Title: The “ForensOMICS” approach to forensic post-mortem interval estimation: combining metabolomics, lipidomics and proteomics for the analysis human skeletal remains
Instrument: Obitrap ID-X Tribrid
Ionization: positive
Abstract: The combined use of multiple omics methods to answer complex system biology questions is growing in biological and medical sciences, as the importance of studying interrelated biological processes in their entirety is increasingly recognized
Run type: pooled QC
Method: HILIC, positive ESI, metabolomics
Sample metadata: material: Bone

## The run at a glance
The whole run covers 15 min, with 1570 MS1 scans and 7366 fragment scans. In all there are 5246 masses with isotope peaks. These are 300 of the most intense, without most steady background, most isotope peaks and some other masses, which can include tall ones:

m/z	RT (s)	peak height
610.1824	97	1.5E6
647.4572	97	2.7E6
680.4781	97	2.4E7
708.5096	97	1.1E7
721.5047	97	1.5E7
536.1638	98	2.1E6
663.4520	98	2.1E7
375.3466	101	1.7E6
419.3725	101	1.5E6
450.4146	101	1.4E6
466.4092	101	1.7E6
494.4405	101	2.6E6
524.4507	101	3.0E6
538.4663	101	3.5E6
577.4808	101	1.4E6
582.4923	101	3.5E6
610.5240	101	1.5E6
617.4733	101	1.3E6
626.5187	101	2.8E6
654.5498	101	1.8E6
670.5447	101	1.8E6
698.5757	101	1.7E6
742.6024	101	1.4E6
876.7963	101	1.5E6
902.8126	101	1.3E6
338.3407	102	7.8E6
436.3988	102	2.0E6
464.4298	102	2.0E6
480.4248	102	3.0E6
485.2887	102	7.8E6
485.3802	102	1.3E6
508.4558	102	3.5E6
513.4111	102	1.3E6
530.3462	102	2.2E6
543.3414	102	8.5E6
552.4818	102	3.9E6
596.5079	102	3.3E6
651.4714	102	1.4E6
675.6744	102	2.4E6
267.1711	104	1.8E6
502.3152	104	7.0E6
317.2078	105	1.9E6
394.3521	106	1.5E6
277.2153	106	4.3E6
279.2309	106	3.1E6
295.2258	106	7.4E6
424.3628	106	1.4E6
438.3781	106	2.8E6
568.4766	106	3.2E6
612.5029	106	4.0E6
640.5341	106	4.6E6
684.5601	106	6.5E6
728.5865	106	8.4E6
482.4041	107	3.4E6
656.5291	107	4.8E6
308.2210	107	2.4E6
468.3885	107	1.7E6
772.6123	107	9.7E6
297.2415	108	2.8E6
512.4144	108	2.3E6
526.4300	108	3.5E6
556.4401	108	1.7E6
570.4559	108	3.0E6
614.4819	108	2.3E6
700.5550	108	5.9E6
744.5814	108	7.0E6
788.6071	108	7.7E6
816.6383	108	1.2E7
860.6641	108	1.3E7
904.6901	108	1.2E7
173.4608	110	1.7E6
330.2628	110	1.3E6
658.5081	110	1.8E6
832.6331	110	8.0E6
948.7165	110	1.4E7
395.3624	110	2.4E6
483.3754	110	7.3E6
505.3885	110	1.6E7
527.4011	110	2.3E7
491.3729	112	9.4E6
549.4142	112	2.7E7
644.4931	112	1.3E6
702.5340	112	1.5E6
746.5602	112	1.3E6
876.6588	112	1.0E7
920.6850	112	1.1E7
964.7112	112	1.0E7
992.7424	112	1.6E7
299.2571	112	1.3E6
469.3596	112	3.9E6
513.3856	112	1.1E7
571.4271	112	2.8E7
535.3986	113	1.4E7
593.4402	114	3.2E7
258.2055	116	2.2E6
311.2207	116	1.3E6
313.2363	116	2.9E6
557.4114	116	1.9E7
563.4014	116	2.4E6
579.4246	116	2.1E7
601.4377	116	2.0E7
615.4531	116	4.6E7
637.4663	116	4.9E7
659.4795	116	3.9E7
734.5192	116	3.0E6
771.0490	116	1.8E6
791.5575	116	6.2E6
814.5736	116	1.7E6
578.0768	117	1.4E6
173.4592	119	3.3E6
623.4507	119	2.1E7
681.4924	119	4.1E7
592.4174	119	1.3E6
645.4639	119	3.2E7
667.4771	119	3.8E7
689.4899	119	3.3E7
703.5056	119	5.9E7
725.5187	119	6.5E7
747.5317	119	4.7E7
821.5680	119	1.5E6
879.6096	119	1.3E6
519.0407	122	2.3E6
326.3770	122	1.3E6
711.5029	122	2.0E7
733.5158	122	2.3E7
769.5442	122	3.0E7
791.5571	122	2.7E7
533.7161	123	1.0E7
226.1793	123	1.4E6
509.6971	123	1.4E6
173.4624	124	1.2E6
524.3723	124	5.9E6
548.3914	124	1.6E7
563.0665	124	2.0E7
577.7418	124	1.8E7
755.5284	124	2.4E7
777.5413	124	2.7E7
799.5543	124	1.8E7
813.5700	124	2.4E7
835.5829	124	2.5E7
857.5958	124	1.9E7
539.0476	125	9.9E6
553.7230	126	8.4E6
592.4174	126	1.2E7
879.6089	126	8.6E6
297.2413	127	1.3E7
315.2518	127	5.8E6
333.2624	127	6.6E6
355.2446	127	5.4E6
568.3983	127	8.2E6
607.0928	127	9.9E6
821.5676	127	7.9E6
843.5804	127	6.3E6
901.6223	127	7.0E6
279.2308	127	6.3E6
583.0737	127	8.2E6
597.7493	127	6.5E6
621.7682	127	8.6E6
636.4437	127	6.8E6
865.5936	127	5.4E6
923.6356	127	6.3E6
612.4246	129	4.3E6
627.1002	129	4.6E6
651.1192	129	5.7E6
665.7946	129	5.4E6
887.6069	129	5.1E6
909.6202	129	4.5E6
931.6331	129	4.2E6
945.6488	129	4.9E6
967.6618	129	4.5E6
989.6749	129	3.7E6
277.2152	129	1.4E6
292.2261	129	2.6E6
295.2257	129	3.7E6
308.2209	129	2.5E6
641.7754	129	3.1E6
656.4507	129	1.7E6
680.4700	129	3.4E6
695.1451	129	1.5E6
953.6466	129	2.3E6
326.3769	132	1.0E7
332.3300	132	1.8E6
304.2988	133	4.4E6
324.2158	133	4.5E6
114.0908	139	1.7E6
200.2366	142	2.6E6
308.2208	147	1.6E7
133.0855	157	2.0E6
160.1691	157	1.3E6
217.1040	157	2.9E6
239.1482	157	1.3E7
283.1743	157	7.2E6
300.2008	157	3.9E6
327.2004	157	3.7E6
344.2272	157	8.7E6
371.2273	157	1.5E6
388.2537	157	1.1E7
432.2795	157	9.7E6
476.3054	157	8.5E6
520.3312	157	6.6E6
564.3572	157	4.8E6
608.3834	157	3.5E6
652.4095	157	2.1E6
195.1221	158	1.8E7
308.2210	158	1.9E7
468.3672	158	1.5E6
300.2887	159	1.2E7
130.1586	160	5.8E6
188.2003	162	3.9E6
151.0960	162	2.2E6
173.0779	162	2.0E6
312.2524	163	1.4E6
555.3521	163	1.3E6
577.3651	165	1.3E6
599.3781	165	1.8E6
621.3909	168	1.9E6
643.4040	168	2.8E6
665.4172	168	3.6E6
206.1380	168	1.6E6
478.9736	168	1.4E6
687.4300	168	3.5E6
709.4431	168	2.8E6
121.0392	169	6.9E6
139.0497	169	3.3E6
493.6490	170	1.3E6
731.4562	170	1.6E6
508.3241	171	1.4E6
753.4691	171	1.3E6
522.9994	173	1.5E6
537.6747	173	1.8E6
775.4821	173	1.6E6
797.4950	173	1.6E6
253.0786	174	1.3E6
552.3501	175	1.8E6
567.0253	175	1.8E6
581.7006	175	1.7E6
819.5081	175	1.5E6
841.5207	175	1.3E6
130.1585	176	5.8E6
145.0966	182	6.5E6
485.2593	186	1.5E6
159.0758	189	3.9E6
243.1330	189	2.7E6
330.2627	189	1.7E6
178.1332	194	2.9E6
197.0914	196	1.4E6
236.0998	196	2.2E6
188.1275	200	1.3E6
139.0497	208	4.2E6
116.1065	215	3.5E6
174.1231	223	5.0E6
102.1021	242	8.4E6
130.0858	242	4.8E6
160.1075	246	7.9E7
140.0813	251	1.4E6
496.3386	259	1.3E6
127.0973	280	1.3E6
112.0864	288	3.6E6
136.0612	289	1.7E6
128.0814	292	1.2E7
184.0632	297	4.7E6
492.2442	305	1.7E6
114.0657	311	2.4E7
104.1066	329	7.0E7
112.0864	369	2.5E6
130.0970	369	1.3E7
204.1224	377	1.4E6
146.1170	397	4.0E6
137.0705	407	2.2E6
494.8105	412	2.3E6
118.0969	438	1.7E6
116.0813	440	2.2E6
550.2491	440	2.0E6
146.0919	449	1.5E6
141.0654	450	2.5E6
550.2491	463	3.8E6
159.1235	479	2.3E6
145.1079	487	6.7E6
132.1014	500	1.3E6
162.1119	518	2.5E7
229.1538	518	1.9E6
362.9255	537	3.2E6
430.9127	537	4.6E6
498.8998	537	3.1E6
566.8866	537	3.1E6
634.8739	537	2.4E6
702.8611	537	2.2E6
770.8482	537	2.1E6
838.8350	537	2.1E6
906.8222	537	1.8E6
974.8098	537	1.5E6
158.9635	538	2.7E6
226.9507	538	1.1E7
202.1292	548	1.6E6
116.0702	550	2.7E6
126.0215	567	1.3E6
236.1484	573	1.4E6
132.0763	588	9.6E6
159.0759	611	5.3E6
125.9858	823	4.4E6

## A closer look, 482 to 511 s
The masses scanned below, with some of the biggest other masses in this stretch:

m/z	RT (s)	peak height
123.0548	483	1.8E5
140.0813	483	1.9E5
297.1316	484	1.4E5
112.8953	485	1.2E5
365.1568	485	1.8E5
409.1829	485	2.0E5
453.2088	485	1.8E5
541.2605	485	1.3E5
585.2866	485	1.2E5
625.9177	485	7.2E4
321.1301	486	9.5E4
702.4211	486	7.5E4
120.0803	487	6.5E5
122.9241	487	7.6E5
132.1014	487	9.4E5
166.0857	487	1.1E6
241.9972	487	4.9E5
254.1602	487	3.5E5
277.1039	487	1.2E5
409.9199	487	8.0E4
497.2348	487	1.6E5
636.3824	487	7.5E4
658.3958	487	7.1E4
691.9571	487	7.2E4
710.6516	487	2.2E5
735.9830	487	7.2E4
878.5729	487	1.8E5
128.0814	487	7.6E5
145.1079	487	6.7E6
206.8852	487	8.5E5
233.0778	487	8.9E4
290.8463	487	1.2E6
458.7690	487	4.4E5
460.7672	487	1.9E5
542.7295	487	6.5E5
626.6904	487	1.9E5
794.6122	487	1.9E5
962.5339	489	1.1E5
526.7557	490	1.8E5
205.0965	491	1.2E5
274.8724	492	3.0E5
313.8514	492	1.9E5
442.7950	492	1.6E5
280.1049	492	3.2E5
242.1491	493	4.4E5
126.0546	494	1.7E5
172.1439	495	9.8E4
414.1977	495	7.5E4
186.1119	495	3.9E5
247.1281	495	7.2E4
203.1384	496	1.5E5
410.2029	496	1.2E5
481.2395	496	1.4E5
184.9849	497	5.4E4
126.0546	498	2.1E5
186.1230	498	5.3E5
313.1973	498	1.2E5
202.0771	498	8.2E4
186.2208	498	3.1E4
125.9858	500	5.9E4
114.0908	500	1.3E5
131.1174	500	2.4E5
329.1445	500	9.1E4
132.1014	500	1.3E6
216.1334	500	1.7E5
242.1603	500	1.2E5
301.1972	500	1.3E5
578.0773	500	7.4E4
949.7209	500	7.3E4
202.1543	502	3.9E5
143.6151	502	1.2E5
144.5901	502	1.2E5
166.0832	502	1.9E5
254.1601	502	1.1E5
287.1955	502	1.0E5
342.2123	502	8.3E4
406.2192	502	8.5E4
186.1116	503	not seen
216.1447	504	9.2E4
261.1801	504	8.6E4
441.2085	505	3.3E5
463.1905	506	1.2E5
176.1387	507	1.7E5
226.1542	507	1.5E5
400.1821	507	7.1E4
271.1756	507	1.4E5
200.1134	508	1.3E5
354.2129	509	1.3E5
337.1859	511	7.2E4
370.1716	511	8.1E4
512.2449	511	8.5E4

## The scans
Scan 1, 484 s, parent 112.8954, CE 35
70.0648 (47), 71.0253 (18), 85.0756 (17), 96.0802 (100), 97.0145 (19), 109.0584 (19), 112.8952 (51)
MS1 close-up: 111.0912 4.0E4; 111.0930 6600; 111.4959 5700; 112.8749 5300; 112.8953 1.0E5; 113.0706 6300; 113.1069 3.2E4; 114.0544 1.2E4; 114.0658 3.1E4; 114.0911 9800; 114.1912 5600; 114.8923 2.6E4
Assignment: No confident formula. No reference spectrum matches.

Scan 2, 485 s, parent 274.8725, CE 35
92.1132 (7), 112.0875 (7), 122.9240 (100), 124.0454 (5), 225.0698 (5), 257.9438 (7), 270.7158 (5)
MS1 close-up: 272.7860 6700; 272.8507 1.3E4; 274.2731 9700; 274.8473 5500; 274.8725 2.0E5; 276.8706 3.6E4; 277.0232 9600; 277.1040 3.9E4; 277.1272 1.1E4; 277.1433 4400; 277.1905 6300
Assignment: Likely inorganic or metal-containing ion.

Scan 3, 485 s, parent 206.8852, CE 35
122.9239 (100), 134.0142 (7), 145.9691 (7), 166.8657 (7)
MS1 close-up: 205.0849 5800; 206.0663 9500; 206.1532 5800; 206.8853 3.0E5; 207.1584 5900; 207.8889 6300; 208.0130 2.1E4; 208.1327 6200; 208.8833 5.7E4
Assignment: Likely inorganic or metal-containing ion.

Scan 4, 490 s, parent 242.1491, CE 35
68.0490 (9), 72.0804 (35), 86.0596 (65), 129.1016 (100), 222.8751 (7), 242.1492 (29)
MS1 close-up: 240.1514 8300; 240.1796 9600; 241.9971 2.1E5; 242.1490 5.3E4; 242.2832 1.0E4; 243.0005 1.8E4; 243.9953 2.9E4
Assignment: [M+H]+ of C11H19N3O3; probably O=C(NCC(=O)N1CCCC1)C1CC(O)CN1 or a near isomer. Class: Carboxylic acids and derivatives. The spectrum may be mixed.
Peak assignments: 68.0490 C4H6N+; 72.0804 C4H10N+; 86.0596 C4H8NO+; 129.1016 C6H13N2O+; 242.1492 C11H20N3O3+ precursor

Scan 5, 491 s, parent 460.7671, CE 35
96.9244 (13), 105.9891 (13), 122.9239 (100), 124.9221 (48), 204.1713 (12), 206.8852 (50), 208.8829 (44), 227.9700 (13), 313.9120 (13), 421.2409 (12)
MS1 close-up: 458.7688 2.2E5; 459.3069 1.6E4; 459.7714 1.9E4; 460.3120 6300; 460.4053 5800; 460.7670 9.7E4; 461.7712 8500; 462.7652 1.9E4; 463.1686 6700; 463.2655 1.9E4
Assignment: Likely inorganic or metal-containing ion.

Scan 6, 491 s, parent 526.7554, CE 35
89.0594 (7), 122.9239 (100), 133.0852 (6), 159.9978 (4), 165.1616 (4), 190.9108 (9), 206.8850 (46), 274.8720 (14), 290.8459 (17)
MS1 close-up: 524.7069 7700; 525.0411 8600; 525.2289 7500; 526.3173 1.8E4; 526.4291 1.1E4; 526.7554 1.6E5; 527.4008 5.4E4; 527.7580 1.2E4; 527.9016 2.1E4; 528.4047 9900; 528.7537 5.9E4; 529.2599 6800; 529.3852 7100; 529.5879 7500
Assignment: Likely inorganic or metal-containing ion.

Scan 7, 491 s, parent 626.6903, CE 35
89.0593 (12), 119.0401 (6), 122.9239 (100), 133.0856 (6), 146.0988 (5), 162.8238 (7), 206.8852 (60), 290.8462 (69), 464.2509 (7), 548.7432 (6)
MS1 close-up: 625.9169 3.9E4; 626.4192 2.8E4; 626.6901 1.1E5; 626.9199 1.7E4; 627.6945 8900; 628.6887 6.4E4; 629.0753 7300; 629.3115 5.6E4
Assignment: No confident formula. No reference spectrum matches.

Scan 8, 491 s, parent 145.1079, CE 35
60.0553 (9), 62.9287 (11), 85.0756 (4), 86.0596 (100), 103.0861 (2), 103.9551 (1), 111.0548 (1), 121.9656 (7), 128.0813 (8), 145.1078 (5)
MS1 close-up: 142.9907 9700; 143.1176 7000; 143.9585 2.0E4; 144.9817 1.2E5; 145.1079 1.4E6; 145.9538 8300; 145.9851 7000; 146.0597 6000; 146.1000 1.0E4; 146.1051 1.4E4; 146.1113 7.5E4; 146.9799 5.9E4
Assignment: [M+H]+ of C5H12N4O, probably 4-guanidinobutanamide, NC(=O)CCCN=C(N)N.
Chance of each structure for C5H12N4O [M+H]+: 4-guanidinobutanamide, NC(=O)CCCN=C(N)N 0.81; something else 0.19
Peak assignments: 85.0756 C4H9N2+ (loss of CH4N2O); 86.0596 C4H8NO+ from *CCCC(N)=O; 128.0813 C5H10N3O+ (loss of NH3); 145.1078 C5H13N4O+ precursor

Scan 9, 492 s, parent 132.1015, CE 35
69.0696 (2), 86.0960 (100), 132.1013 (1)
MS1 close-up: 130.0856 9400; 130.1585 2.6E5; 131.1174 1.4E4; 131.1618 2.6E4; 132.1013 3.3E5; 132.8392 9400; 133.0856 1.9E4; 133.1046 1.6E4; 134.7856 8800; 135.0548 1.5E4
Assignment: Tentatively Isoleucine, CCC(C)C(N)C(=O)O or a related isomer (C6H13NO2, [M+H]+). Class: Carboxylic acids and derivatives.
Peak assignments: 86.0960 C5H12N+ (loss of CH2O2); 132.1013 C6H14NO2+ precursor

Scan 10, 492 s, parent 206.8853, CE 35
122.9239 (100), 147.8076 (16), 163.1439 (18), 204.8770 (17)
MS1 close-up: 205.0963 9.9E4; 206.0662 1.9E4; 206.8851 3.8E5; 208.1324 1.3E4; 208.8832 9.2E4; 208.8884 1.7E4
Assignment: Likely inorganic or metal-containing ion.

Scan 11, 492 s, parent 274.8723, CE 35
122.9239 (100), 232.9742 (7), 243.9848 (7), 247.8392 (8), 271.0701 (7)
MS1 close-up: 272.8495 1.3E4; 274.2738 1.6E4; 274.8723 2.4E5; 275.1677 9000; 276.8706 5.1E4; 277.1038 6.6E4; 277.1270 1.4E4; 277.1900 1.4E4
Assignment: Likely inorganic or metal-containing ion.

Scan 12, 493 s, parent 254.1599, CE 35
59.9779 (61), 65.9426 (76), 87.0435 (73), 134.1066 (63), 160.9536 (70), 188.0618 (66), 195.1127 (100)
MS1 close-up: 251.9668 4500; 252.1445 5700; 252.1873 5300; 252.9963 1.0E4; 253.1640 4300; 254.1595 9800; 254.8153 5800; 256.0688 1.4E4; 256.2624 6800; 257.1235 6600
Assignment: Composition C11H20N5O2+; not identified further. A better scan would help confirm this. Much of the strong signal is not assigned to this ion.

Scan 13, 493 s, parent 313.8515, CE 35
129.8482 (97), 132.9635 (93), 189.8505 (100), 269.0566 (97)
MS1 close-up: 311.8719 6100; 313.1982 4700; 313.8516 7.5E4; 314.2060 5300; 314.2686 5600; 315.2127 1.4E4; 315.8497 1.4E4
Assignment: Likely inorganic or metal-containing ion.

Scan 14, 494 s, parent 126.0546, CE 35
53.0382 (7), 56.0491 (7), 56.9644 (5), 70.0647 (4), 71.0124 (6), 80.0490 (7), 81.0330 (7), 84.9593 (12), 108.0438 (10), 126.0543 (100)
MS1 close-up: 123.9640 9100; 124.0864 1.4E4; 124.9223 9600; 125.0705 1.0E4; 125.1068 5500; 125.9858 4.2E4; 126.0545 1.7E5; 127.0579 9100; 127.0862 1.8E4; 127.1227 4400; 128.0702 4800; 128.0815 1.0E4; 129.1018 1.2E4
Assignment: Likely formula C6H7NO2 ([M+H]+, ion C6H8NO2+).
Chance of each structure for C6H7NO2 [M+H]+: 2-methyl-4H-1,4-oxazepin-5-one, CC1=CNC(=O)C=CO1 0.05; 5-hydroxy-2-methyl-3H-pyridin-4-one, CC1=NC=C(O)C(=O)C1 0.04; 5-hydroxy-6-methyl-3H-pyridin-4-one, CC1=C(O)C(=O)CC=N1 0.03; something else 0.88
Peak assignments: 53.0382 C4H5+ (loss of C2H3NO2); 56.0491 C3H6N+ (loss of C3H2O2); 70.0647 C4H8N+ (loss of C2O2); 71.0124 C3H3O2+ (loss of C3H5N); 80.0490 C5H6N+ (loss of CH2O2); 81.0330 C5H5O+ (loss of CH3NO); 108.0438 C6H6NO+ (loss of H2O); 126.0543 C6H8NO2+ precursor

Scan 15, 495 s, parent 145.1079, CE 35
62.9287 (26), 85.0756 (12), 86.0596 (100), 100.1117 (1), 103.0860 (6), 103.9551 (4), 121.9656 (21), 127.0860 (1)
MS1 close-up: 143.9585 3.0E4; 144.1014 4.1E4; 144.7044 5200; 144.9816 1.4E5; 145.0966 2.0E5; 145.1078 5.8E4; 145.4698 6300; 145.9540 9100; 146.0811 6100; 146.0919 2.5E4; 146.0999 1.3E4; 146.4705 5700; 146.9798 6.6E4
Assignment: [M+H]+ of C5H12N4O; best candidate, uncertain: 4-guanidinobutanamide, NC(=O)CCCN=C(N)N. The spectrum may be mixed.
Chance of each structure for C5H12N4O [M+H]+: 4-guanidinobutanamide, NC(=O)CCCN=C(N)N 0.68; 4-(hydrazinylmethylideneamino)butanamide, NN=CNCCCC(N)=O 0.06; 2-(4-nitrosobutyl)guanidine, NC(N)=NCCCCN=O 0.03; something else 0.23
Peak assignments: 85.0756 C4H9N2+ (loss of CH4N2O); 86.0596 C4H8NO+ (loss of CH5N3); 103.0860 C4H11N2O+ (loss of CH2N2)

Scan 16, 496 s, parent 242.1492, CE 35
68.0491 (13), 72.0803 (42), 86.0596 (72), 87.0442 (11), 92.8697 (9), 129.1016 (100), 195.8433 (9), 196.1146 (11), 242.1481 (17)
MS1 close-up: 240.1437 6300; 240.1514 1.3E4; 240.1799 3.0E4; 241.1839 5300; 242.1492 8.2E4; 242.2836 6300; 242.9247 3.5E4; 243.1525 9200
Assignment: [M+H]+ of C11H19N3O3; probably O=C(NCC(=O)N1CCCC1)C1CC(O)CN1 or a near isomer. Class: Carboxylic acids and derivatives.
Peak assignments: 68.0491 C4H6N+; 72.0803 C4H10N+; 86.0596 C4H8NO+; 87.0442 C4H7O2+; 129.1016 C6H13N2O+; 242.1481 C11H20N3O3+ precursor

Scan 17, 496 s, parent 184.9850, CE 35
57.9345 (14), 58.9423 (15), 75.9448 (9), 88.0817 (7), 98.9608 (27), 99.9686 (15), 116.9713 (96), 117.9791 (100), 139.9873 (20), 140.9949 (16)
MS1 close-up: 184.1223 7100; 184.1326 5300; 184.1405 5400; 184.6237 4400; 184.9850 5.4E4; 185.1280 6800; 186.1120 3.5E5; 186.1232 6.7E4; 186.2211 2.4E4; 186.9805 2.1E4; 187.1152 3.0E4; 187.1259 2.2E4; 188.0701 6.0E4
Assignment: Likely inorganic or metal-containing ion.

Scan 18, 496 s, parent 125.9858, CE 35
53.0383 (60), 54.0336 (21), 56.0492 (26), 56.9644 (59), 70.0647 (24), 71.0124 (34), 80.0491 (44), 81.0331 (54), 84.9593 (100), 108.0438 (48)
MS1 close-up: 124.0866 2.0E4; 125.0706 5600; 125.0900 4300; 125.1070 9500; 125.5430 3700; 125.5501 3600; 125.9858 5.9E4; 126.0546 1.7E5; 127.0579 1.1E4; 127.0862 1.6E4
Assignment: No confident formula. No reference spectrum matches. The spectrum may be mixed.

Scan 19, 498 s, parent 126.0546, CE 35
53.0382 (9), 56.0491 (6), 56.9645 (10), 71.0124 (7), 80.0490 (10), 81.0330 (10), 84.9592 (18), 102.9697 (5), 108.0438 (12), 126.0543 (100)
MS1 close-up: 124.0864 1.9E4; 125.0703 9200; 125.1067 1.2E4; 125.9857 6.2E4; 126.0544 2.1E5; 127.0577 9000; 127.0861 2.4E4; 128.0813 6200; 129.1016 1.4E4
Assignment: Likely formula C6H7NO2 ([M+H]+, ion C6H8NO2+).
Chance of each structure for C6H7NO2 [M+H]+: 2-methyl-4H-1,4-oxazepin-5-one, CC1=CNC(=O)C=CO1 0.05; 5-hydroxy-2-methyl-3H-pyridin-4-one, CC1=NC=C(O)C(=O)C1 0.04; 5-hydroxy-6-methyl-3H-pyridin-4-one, CC1=C(O)C(=O)CC=N1 0.03; something else 0.88
Peak assignments: 53.0382 C4H5+ (loss of C2H3NO2); 56.0491 C3H6N+ (loss of C3H2O2); 71.0124 C3H3O2+ (loss of C3H5N); 80.0490 C5H6N+ (loss of CH2O2); 81.0330 C5H5O+ (loss of CH3NO); 108.0438 C6H6NO+ (loss of H2O); 126.0543 C6H8NO2+ precursor

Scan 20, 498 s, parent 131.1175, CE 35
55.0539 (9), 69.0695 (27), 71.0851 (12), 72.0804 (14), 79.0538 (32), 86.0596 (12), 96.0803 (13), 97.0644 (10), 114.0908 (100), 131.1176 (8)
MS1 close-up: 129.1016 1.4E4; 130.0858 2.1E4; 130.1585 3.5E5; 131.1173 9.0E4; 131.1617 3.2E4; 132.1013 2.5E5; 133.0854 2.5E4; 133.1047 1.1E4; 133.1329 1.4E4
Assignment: [M+H]+ of C6H14N2O; best candidate, uncertain: epsilon-aminocaproamide, NCCCCCC(N)=O.
Chance of each structure for C6H14N2O [M+H]+: epsilon-aminocaproamide, NCCCCCC(N)=O 0.56; something else 0.44
Peak assignments: 55.0539 C4H7+ (loss of C2H8N2O); 69.0695 C5H9+ (loss of CH6N2O); 71.0851 C5H11+ (loss of CH4N2O); 72.0804 C4H10N+ (loss of C2H5NO); 86.0596 C4H8NO+ (loss of C2H7N); 96.0803 C6H10N+ (loss of H2O + NH3); 114.0908 C6H12NO+ (loss of NH3); 131.1176 C6H15N2O+ precursor

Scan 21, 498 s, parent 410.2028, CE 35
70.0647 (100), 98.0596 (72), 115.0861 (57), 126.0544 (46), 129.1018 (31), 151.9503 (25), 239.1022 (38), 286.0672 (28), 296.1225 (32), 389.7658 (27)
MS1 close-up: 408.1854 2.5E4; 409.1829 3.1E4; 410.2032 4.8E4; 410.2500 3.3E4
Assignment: No confident formula. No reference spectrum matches.

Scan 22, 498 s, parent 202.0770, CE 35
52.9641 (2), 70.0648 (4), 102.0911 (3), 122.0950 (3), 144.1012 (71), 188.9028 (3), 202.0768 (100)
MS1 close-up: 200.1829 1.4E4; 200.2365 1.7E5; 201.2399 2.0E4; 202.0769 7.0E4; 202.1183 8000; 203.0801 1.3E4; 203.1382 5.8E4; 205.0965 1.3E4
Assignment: No confident formula. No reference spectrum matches.

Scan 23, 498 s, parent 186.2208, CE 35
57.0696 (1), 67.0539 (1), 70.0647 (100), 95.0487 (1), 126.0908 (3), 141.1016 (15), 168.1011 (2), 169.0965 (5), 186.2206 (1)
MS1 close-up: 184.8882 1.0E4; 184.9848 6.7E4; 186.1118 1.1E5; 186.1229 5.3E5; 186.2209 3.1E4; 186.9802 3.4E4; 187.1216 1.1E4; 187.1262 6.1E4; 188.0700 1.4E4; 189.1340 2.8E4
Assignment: Composition C12H28N+; not identified further. The spectrum may be mixed.

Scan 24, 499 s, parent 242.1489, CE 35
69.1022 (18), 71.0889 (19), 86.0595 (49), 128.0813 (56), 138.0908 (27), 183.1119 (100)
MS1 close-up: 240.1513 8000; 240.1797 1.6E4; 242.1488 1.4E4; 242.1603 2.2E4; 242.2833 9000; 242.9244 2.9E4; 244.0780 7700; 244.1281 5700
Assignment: Best ion formula, uncertain: C11H20N3O3+. The spectrum may be mixed.
Peak assignments: 86.0595 C4H8NO+; 128.0813 C5H10N3O+; 138.0908 C8H12NO+; 183.1119 C9H15N2O2+ (loss of C2H5NO)

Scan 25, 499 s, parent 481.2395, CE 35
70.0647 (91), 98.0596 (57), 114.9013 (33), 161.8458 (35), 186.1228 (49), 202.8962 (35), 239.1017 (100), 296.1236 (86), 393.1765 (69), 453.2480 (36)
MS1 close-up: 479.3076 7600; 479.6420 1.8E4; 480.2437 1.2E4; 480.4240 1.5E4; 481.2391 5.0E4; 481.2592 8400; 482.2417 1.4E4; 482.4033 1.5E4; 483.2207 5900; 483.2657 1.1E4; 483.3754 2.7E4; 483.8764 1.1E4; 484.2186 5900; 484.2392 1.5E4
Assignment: Likely formula C21H32N6O7 ([M+H]+, ion C21H33N6O7+).
Chance of each structure for C21H32N6O7 [M+H]+: CC(NC(=O)C1CCCN1C(=O)CNC(=O)C1CC(O)CN1C(=O)C1CCCN1C=O)C(N)=O (in silico) 0.22; something else 0.78
Peak assignments: 70.0647 C4H8N+; 98.0596 C5H8NO+; 186.1228 C8H16N3O2+; 239.1017 C11H15N2O4+; 296.1236 C15H20O6+•

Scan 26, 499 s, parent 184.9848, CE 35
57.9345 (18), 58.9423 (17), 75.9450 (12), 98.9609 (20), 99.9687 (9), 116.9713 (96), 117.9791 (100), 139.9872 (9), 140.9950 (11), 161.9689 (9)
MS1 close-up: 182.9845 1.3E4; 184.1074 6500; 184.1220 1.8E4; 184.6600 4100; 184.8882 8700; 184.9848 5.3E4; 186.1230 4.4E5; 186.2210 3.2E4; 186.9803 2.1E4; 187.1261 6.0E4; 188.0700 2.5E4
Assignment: Likely inorganic or metal-containing ion.

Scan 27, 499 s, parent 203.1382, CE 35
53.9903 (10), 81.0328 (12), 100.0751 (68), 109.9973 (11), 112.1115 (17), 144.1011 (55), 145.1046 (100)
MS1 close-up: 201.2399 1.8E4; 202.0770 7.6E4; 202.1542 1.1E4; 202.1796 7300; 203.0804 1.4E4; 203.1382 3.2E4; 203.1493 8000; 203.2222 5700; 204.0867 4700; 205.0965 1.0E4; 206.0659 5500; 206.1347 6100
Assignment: Likely formula C9H18N2O3 ([M+H]+, ion C9H19N2O3+). A better scan would help confirm this.
Peak assignments: 81.0328 C5H5O+; 100.0751 C5H10NO+; 112.1115 C7H14N+ (loss of C2H5NO3); 144.1011 C7H14NO2+ (loss of C2H5NO)

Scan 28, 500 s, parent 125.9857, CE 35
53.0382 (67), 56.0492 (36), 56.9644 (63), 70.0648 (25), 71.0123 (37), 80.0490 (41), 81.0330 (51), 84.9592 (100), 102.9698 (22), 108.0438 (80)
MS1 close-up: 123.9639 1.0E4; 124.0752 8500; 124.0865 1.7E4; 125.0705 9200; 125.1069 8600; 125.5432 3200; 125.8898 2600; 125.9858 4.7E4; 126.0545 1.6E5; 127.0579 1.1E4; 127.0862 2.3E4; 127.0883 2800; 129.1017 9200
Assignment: No confident formula. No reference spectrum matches. The spectrum may be mixed.

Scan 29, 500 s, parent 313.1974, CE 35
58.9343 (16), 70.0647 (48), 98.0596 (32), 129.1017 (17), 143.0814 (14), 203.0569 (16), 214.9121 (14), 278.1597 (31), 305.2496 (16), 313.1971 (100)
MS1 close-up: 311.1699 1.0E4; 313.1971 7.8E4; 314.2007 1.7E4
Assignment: Best ion formula, uncertain: C13H25N6O3+. A better scan would help confirm this.
Peak assignments: 70.0647 C4H8N+; 98.0596 C5H8NO+; 129.1017 C6H13N2O+; 143.0814 C6H11N2O2+; 278.1597 C13H20N5O2+ (loss of H2O + NH3); 313.1971 C13H25N6O3+ precursor

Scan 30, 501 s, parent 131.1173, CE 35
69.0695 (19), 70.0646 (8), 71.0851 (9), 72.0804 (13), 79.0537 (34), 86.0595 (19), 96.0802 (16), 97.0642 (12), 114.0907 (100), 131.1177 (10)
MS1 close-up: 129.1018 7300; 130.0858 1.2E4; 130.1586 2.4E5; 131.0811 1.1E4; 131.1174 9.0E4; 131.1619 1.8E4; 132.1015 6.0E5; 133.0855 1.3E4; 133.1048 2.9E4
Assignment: [M+H]+ of C6H14N2O; best candidate, uncertain: epsilon-aminocaproamide, NCCCCCC(N)=O.
Chance of each structure for C6H14N2O [M+H]+: epsilon-aminocaproamide, NCCCCCC(N)=O 0.55; something else 0.45
Peak assignments: 69.0695 C5H9+ (loss of CH6N2O); 70.0646 C4H8N+ (loss of C2H7NO); 71.0851 C5H11+ (loss of CH4N2O); 72.0804 C4H10N+ (loss of C2H5NO); 86.0595 C4H8NO+ (loss of C2H7N); 96.0802 C6H10N+ (loss of H2O + NH3); 114.0907 C6H12NO+ (loss of NH3); 131.1177 C6H15N2O+ precursor

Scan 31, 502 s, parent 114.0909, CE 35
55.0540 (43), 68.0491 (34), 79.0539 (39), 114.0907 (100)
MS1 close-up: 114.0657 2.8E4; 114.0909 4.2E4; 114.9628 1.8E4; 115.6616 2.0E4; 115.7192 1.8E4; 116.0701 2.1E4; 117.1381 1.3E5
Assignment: Likely formula C6H11NO ([M+H]+, ion C6H12NO+).
Chance of each structure for C6H11NO [M+H]+: Caprolactam, OC1=NCCCCC1 0.36; 2-methyl-1-nitrosopent-2-ene, CCC=C(C)CN=O 0.04; (NE)-N-[(E)-hex-4-en-3-ylidene]hydroxylamine, CC=CC(CC)=NO 0.04; something else 0.56
Peak assignments: 55.0540 C4H7+ (loss of C2H5NO); 68.0491 C4H6N+ (loss of C2H6O); 79.0539 C6H7+ (loss of H2O + NH3); 114.0907 C6H12NO+ precursor

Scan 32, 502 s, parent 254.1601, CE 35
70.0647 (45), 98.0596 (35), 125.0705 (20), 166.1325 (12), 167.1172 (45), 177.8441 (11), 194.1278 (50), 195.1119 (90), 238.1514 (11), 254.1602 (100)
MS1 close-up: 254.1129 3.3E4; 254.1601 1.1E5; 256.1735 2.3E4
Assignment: Tentatively Verpacamide A, NC(N)=NCCCC1NC(=O)C2CCCN2C1=O or a related isomer (C11H19N5O2, [M+H]+). Class: Carboxylic acids and derivatives.
Peak assignments: 70.0647 C4H8N+; 98.0596 C5H8NO+; 125.0705 C6H9N2O+; 166.1325 C9H16N3+ (loss of C2H4N2O2); 167.1172 C9H15N2O+ (loss of C2H5N3O); 194.1278 C10H16N3O+ (loss of CH4N2O); 195.1119 C10H15N2O2+ (loss of CH5N3); 254.1602 C11H20N5O2+ precursor

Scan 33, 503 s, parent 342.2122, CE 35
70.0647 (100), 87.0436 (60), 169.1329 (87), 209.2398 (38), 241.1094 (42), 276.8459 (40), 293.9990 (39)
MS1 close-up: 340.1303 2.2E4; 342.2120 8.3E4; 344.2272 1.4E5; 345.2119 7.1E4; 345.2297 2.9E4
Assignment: Likely formula C15H27N5O4 ([M+H]+, ion C15H28N5O4+). A better scan would help confirm this.
Chance of each structure for C15H27N5O4 [M+H]+: CC(NC(=O)CNC(=O)C(NC(=O)C1CCCN1)C(C)C)C(N)=O (in silico) 0.13; something else 0.87
Peak assignments: 70.0647 C4H8N+; 87.0436 C4H7O2+; 169.1329 C9H17N2O+

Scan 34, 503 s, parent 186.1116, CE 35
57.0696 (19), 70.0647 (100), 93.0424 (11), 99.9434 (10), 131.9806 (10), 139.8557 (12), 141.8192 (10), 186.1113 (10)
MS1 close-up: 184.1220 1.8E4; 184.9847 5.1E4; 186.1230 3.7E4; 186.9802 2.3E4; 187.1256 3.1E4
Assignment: Likely formula C9H15NO3 ([M+H]+, ion C9H16NO3+).
Chance of each structure for C9H15NO3 [M+H]+: 1-(2-methylpropanoyl)pyrrolidine-2-carboxylic acid, CC(C)C(=O)N1CCCC1C(=O)O 0.13; something else 0.87
Peak assignments: 57.0696 C4H9+; 70.0647 C4H8N+; 186.1113 C9H16NO3+ precursor

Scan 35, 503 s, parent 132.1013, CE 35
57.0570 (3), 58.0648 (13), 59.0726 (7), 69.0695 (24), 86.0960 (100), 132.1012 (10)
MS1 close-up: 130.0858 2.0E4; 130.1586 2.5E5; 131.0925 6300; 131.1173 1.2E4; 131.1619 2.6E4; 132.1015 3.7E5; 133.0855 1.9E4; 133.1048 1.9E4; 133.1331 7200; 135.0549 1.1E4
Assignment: Likely formula C6H13NO2 ([M+H]+, ion C6H14NO2+).
Chance of each structure for C6H13NO2 [M+H]+: Alanine betaine, CC(C(=O)[O-])[N+](C)(C)C 0.24; Leucine, CC(C)CC(N)C(=O)O 0.06; Isoleucine, CCC(C)C(N)C(=O)O 0.06; something else 0.64
Peak assignments: 58.0648 C3H8N+ (loss of C3H6O2); 69.0695 C5H9+ (loss of CH5NO2); 86.0960 C5H12N+ (loss of CH2O2); 132.1012 C6H14NO2+ precursor

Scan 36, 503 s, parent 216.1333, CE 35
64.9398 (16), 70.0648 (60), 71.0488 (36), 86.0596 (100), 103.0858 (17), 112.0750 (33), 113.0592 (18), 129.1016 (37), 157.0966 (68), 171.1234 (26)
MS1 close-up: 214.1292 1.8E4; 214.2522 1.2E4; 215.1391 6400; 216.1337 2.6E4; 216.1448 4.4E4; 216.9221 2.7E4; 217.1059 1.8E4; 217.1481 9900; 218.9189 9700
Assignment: Likely formula C9H17N3O3 ([M+H]+, ion C9H18N3O3+). Class: Carboxylic acids and derivatives. The spectrum may be mixed.
Peak assignments: 70.0648 C4H8N+; 71.0488 C4H7O+; 86.0596 C4H8NO+; 103.0858 C4H11N2O+; 112.0750 C6H10NO+; 113.0592 C6H9O2+; 129.1016 C6H13N2O+ (loss of C3H5NO2); 157.0966 C7H13N2O2+ (loss of C2H5NO)

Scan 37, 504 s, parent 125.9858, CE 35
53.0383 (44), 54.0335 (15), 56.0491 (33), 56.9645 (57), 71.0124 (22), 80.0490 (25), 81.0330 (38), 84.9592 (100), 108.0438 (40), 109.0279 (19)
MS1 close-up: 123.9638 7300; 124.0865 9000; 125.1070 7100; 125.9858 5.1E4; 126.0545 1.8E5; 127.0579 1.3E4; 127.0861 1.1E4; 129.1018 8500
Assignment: No confident formula. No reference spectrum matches. The spectrum may be mixed.

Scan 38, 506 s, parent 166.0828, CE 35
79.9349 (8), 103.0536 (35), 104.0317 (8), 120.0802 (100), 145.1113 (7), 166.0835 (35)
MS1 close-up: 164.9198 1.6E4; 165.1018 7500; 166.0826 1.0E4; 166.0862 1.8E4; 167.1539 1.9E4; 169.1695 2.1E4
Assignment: No confident formula. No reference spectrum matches. The spectrum may be mixed.

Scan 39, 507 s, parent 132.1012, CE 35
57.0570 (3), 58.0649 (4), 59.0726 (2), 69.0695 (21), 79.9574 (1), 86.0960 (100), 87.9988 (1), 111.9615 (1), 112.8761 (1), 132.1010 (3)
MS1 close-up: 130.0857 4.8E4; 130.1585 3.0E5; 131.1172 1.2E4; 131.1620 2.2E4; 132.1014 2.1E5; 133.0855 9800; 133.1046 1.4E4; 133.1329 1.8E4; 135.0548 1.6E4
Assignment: Tentatively Isoleucine, CCC(C)C(N)C(=O)O or a related isomer (C6H13NO2, [M+H]+). Class: Carboxylic acids and derivatives.
Peak assignments: 69.0695 C5H9+ (loss of CH5NO2); 86.0960 C5H12N+ (loss of CH2O2); 132.1010 C6H14NO2+ precursor

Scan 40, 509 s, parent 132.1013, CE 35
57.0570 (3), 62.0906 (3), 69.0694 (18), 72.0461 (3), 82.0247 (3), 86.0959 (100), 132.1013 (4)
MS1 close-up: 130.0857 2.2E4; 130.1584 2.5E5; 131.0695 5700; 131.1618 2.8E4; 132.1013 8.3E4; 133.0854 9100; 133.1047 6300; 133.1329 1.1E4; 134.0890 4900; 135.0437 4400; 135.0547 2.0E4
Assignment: Tentatively Isoleucine, CCC(C)C(N)C(=O)O or a related isomer (C6H13NO2, [M+H]+). Class: Carboxylic acids and derivatives.
Peak assignments: 69.0694 C5H9+ (loss of CH5NO2); 86.0959 C5H12N+ (loss of CH2O2); 132.1013 C6H14NO2+ precursor

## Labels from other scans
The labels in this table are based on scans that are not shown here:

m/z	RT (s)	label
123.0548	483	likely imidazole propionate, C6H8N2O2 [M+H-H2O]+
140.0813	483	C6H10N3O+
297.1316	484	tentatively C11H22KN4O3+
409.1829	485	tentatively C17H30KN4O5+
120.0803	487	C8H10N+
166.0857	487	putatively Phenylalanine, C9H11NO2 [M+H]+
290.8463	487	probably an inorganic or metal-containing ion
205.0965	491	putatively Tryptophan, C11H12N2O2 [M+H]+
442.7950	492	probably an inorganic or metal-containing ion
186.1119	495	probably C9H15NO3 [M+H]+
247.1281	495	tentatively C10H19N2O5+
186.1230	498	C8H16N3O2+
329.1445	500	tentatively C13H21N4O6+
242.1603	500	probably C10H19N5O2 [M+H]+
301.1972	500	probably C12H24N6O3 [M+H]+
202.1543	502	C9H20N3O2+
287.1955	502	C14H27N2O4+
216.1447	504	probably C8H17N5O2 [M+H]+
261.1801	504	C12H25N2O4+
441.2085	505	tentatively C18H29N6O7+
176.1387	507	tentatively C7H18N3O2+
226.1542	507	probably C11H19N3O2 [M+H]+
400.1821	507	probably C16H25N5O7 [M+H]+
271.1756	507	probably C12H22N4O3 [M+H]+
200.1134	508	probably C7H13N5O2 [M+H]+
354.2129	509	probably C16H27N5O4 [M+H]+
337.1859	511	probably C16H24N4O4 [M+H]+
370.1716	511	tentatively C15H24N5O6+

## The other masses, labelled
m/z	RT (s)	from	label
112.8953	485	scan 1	unknown
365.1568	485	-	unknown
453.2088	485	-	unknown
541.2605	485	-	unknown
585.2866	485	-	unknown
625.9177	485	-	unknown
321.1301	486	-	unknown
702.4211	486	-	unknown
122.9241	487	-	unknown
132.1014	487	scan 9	tentatively Isoleucine or an isomer, C6H13NO2 [M+H]+
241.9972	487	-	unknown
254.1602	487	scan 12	probably C11H20N5O2+ (the spectrum may be mixed)
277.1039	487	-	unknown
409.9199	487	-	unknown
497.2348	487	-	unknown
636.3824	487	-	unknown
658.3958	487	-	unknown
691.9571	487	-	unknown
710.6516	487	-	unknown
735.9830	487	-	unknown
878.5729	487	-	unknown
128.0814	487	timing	probably [M+H-NH3]+ of the molecule that gives 145.1079 (likely 4-guanidinobutanamide)
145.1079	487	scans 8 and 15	likely 4-guanidinobutanamide, C5H12N4O [M+H]+
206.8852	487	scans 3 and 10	probably an inorganic or metal-containing ion
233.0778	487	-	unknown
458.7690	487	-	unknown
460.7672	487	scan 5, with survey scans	probably an isotope peak of 458.7690
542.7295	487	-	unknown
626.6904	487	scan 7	unknown
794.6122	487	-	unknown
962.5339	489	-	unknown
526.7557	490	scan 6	probably an inorganic or metal-containing ion
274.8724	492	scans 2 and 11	probably an inorganic or metal-containing ion
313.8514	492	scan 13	probably an inorganic or metal-containing ion
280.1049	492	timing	probably [M+K]+ of the molecule that gives 242.1491 (likely O=C(NCC(=O)N1CCCC1)C1CC(O)CN1 or an isomer)
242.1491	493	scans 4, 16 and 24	likely O=C(NCC(=O)N1CCCC1)C1CC(O)CN1 or an isomer, C11H19N3O3 [M+H]+ (the spectrum may be mixed)
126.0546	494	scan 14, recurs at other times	probably C6H7NO2 [M+H]+ (perhaps background, or a peak's tail)
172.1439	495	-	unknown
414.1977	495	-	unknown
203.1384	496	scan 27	probably C9H18N2O3 [M+H]+
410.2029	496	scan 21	unknown
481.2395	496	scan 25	probably C21H32N6O7 [M+H]+
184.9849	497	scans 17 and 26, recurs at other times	probably an inorganic or metal-containing ion (perhaps background, or a peak's tail)
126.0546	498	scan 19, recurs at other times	probably C6H7NO2 [M+H]+ (perhaps background, or a peak's tail)
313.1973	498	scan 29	tentatively C13H25N6O3+
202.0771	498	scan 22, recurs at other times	unknown (perhaps background, or a peak's tail)
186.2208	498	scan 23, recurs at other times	probably C12H28N+ (the spectrum may be mixed) (perhaps background, or a peak's tail)
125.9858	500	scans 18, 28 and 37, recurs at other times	unknown (perhaps background, or a peak's tail)
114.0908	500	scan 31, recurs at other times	probably C6H11NO [M+H]+ (perhaps background, or a peak's tail)
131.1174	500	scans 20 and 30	tentatively epsilon-aminocaproamide, C6H14N2O [M+H]+
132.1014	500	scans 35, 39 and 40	tentatively Isoleucine or an isomer, C6H13NO2 [M+H]+
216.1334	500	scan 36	probably C9H17N3O3 [M+H]+ (the spectrum may be mixed)
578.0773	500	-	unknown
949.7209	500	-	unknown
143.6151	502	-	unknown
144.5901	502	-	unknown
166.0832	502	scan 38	unknown
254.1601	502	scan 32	tentatively Verpacamide A or an isomer, C11H19N5O2 [M+H]+
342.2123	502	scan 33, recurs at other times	probably C15H27N5O4 [M+H]+ (perhaps background, or a peak's tail)
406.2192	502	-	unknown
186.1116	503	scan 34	probably C9H15NO3 [M+H]+ (not in the survey scan, so doubtful)
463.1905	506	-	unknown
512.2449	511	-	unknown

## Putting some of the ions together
- At 487 s, 2 masses probably come from one molecule, likely 4-guanidinobutanamide (C5H12N4O): 145.1079 [M+H]+ and 128.0814 [M+H-NH3]+.
- At 493 s, 2 masses probably come from one molecule, likely O=C(NCC(=O)N1CCCC1)C1CC(O)CN1 or an isomer (C11H19N3O3): 242.1491 [M+H]+ and 280.1049 [M+K]+.